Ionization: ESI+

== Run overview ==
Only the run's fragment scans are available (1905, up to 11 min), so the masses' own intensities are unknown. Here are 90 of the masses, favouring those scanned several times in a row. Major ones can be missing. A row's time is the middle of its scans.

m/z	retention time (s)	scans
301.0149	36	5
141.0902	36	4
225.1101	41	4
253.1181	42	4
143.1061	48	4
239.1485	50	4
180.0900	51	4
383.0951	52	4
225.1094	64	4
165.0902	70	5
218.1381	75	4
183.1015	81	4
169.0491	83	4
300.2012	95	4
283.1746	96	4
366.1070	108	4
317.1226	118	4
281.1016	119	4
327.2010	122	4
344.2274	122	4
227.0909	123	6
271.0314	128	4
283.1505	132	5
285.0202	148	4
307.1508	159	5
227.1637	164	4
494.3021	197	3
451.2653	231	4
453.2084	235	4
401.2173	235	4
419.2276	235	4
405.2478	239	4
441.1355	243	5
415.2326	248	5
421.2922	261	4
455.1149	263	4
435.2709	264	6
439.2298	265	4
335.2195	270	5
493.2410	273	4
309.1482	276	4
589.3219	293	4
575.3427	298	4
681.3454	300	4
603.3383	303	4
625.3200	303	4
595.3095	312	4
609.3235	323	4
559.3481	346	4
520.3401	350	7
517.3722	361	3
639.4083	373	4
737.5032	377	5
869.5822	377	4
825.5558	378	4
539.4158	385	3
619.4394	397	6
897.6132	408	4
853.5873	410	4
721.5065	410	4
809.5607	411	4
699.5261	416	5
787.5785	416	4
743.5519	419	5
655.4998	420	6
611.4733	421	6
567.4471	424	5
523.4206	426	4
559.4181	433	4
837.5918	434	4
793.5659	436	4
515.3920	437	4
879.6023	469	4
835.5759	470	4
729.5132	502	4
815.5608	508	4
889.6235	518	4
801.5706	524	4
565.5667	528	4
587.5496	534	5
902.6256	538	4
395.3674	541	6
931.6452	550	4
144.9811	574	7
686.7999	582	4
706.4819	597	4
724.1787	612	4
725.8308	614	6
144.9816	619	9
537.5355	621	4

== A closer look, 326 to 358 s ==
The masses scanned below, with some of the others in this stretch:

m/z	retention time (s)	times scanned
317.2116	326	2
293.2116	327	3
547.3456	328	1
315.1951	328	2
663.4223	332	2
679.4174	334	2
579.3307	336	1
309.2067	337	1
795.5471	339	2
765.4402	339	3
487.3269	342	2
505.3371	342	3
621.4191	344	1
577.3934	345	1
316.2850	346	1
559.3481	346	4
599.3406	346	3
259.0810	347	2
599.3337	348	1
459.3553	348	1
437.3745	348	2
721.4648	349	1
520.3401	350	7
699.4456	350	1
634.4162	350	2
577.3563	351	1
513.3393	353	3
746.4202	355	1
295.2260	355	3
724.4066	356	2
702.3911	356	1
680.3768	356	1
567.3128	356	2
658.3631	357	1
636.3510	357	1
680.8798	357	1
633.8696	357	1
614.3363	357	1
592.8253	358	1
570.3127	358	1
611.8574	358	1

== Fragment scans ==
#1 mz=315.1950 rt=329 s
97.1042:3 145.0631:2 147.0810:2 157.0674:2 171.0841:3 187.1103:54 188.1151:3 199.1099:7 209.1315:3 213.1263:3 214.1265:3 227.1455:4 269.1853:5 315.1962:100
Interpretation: Tentatively CC(C)c1ccc2c(c1)C(=O)CC1C(C)(C(=O)O)CCCC21C or a related isomer (C20H26O3, [M+H]+). A better scan would help confirm this.
Candidates for C20H26O3 [M+H]+, with the chance of each: CC(C)c1ccc2c(c1)C(=O)CC1C(C)(C(=O)O)CCCC21C, p=0.39; CC(C)c1ccc2c(c1)C(=O)CC1C(C)(OC=O)CCCC21C, p=0.14; CC(C)c1ccc2c(c1)C(=O)C(O)C1C(C)(C=O)CCCC21C, p=0.04; none of these, p=0.43
Assigned peaks: 187.1103 C13H15O+; 209.1315 C16H17+; 213.1263 C15H17O+; 315.1962 precursor

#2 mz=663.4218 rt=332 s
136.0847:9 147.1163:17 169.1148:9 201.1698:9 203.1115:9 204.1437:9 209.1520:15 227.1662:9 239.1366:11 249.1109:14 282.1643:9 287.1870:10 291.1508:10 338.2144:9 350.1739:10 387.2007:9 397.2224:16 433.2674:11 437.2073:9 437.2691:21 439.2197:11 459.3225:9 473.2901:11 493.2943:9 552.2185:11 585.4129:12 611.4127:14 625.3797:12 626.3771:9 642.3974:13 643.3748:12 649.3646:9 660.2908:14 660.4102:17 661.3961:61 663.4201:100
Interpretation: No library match. Formula: undetermined. Fragments with one fitting formula: 147.1163 C11H15+.

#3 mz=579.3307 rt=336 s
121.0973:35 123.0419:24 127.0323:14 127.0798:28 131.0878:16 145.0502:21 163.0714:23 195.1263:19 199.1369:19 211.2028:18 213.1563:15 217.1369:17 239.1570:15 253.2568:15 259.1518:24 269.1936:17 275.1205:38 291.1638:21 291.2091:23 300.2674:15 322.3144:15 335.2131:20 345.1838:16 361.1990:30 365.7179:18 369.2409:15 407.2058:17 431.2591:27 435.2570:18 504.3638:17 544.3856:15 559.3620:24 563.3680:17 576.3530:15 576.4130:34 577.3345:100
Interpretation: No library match. Formula: undetermined. Fragments with one fitting formula: 145.0502 C7H5N4+, 121.0973 C4H13N2O2+.

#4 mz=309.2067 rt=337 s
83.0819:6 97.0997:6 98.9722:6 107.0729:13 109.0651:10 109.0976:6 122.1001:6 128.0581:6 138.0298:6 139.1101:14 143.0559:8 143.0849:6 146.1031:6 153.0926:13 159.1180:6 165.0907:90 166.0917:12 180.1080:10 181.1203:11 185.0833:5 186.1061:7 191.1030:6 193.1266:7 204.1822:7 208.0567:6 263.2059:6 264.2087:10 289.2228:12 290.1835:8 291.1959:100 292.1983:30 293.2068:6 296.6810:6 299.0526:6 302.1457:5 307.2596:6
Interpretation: Composition C18H29O4+; not identified further. A better scan would help confirm this.

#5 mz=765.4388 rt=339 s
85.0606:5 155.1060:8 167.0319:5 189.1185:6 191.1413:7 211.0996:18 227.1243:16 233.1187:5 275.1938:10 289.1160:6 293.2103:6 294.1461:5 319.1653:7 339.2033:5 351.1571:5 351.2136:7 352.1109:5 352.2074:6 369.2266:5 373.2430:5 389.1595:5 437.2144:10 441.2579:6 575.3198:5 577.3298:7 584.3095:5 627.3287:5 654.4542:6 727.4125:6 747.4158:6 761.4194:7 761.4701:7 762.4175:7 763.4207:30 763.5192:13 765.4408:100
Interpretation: Ion formula probably C39H66NaO13+.

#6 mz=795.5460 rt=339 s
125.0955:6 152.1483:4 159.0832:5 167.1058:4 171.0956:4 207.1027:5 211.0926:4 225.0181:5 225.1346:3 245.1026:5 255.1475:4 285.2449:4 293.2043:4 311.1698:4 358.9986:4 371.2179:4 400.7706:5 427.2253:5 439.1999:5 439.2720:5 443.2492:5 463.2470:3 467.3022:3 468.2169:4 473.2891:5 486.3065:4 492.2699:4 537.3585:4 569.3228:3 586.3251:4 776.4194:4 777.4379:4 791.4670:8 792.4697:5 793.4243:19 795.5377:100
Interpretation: Ion formula probably C39H80NaO14+. This ion alone may not settle the call.

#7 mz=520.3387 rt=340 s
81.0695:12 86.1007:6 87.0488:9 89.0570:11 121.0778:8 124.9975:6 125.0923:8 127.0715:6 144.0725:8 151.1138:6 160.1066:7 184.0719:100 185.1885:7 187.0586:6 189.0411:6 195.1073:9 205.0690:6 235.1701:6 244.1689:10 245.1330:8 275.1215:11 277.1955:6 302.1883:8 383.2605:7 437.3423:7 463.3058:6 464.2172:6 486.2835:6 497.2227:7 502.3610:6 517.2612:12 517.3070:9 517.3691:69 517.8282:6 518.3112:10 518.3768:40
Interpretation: Ion C26H51NO7P+, likely [M+H]+ of C26H50NO7P; structure open.

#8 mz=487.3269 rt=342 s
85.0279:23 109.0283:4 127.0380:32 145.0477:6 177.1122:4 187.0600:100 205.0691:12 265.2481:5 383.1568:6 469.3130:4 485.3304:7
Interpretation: Ion formula probably C26H47O8+.
Assigned peaks: 85.0279 C4H5O2+; 109.0283 C6H5O2+; 127.0380 C6H7O3+; 177.1122 C8H17O4+; 187.0600 C8H11O5+; 205.0691 C8H13O6+; 469.3130 C26H45O7+

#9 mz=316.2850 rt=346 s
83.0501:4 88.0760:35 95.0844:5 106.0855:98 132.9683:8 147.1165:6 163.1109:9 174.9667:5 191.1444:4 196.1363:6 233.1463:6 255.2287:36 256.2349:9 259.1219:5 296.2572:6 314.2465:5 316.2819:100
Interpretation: Ion C18H38NO3+, likely [M+H]+ of C18H37NO3; structure open. A better scan would help confirm this.
Candidates for C18H37NO3 [M+H]+, with the chance of each: N,N-bis(2-hydroxyethyl)tetradecanamide, CCCCCCCCCCCCCC(=O)N(CCO)CCO, p=0.13; none of these, p=0.87
Assigned peaks: 88.0760 C4H10NO+; 95.0844 C7H11+; 106.0855 C4H12NO2+; 147.1165 C11H15+; 163.1109 C11H15O+; 316.2819 precursor

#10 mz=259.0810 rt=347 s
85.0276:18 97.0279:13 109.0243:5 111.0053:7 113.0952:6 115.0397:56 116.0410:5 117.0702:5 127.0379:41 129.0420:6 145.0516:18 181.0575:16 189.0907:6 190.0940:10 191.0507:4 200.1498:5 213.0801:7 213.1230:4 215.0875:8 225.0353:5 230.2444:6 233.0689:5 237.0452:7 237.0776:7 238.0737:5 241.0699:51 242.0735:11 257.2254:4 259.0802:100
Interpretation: Composition C11H15O7+; not identified further.

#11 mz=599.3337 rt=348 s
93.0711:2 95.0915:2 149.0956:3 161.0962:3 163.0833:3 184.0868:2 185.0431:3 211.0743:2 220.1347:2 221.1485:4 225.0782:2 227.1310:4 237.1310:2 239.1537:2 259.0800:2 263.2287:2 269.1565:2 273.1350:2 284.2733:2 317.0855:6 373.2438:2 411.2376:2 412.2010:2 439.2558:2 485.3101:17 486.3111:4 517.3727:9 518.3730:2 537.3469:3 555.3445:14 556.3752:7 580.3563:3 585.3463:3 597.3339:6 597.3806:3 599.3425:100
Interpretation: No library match. Formula: undetermined. Mass differences fit CO2 to 555.3445. Fragments with one fitting formula: 149.0956 C10H13O+.

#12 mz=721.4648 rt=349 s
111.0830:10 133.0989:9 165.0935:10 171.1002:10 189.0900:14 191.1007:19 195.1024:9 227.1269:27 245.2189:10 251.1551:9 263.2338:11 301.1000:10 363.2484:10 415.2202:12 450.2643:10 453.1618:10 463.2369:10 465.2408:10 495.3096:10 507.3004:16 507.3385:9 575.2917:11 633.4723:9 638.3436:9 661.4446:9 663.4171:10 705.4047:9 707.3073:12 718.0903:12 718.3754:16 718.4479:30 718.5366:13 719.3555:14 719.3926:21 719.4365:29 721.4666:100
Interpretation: Ion formula probably C44H65O8+. A better scan would help confirm this.

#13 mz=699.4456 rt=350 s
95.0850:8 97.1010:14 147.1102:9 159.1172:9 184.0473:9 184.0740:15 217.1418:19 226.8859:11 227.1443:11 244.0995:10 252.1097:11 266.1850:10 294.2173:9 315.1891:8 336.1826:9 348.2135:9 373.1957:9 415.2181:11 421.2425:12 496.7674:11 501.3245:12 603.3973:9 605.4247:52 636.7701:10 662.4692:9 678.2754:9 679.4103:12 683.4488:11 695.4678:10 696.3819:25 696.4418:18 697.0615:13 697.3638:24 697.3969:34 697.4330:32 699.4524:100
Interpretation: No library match. Formula: undetermined. Fragments with one fitting formula: 97.1010 C7H13+, 95.0850 C7H11+.

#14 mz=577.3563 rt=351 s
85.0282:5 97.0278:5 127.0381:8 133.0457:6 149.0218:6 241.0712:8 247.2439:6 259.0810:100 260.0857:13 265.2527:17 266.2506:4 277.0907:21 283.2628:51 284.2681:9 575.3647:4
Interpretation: Ion formula probably C29H53O11+.
Assigned peaks: 85.0282 C4H5O2+; 97.0278 C5H5O2+; 127.0381 C6H7O3+; 259.0810 C11H15O7+; 265.2527 C18H33O+; 277.0907 C11H17O8+; 283.2628 C18H35O2+

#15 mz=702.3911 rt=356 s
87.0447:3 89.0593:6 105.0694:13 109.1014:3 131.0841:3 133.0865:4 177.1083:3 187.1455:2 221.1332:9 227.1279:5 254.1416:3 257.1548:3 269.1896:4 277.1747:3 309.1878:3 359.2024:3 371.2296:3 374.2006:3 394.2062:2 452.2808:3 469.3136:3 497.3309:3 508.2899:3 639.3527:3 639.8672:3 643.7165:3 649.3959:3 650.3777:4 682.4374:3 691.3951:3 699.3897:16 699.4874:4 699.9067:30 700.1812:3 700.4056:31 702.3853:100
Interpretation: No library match. Formula: undetermined. Fragments with one fitting formula: 109.1014 C8H13+, 105.0694 C8H9+, 89.0593 C4H9O2+. Often a marker: 89.0593 (polyethylene glycol unit); isomers are possible.

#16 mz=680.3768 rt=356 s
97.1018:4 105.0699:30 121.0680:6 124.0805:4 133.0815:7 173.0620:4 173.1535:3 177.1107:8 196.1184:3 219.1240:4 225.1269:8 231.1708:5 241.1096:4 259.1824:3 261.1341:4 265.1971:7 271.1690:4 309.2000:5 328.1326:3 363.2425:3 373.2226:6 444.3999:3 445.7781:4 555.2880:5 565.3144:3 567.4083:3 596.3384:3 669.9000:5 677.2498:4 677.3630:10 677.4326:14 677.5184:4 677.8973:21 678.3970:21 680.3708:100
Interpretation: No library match. Formula: undetermined. Fragments with one fitting formula: 173.1535 C10H21O2+, 105.0699 C8H9+.

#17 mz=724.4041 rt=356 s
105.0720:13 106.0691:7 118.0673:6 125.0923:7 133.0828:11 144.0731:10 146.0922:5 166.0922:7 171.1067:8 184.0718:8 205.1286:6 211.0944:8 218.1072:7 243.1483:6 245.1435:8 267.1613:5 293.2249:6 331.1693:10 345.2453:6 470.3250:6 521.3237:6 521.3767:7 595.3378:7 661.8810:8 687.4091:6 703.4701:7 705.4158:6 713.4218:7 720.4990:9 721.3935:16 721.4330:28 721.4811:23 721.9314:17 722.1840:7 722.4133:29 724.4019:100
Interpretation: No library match. Formula: undetermined. Mass differences fit C8H13NO5 to 521.3237. Fragments with one fitting formula: 146.0922 C5H12N3O2+.

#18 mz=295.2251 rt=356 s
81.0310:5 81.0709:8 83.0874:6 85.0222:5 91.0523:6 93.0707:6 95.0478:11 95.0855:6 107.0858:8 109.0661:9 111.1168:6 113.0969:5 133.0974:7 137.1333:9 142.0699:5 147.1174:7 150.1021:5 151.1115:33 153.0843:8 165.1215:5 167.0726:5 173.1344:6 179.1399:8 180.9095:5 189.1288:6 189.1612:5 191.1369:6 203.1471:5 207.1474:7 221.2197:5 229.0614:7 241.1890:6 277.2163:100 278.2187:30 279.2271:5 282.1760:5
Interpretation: A weak lead: FA 18:3;O, C18H30O3, [M+H]+. A better scan would help confirm this.
Assigned peaks: 95.0855 C7H11+; 107.0858 C8H11+; 111.1168 C8H15+; 151.1115 C10H15O+; 277.2163 C18H29O2+

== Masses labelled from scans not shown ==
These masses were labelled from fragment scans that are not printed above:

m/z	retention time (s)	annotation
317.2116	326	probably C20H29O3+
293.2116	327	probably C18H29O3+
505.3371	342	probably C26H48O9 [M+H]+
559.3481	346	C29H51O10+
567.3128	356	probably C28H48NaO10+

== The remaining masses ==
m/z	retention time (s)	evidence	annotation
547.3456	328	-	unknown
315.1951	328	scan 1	tentatively CC(C)c1ccc2c(c1)C(=O)CC1C(C)(C(=O)O)CCCC21C or an isomer, C20H26O3 [M+H]+
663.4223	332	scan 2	unknown
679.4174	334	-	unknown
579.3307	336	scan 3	unknown
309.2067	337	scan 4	probably C18H29O4+
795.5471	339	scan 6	tentatively C39H80NaO14+
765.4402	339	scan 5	tentatively C39H66NaO13+
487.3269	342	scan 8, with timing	probably [M+H-H2O]+ of the molecule that gives 505.3371 (C26H48O9)
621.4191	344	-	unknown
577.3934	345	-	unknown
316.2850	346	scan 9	probably C18H37NO3 [M+H]+
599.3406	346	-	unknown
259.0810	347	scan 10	probably C11H15O7+
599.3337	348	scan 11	unknown
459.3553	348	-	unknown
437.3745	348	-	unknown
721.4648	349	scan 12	tentatively C44H65O8+
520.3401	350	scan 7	probably C26H50NO7P [M+H]+
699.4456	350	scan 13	unknown
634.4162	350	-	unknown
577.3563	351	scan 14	tentatively C29H53O11+
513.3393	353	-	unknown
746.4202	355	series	likely an ethoxylated polymer, one of a series with steps of C2H4O
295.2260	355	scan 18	tentatively FA 18:3;O, C18H30O3 [M+H]+
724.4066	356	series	likely an ethoxylated polymer, one of a series with steps of C2H4O
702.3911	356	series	likely an ethoxylated polymer, one of a series with steps of C2H4O
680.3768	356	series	likely an ethoxylated polymer, one of a series with steps of C2H4O
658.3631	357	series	likely an ethoxylated polymer, one of a series with steps of C2H4O
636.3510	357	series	likely an ethoxylated polymer, one of a series with steps of C2H4O
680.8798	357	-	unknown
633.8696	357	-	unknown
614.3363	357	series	likely an ethoxylated polymer, one of a series with steps of C2H4O
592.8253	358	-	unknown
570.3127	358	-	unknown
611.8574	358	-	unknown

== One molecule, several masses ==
- At 342 s, 2 masses probably come from one molecule, C26H48O9: 505.3371 [M+H]+ and 487.3269 [M+H-H2O]+.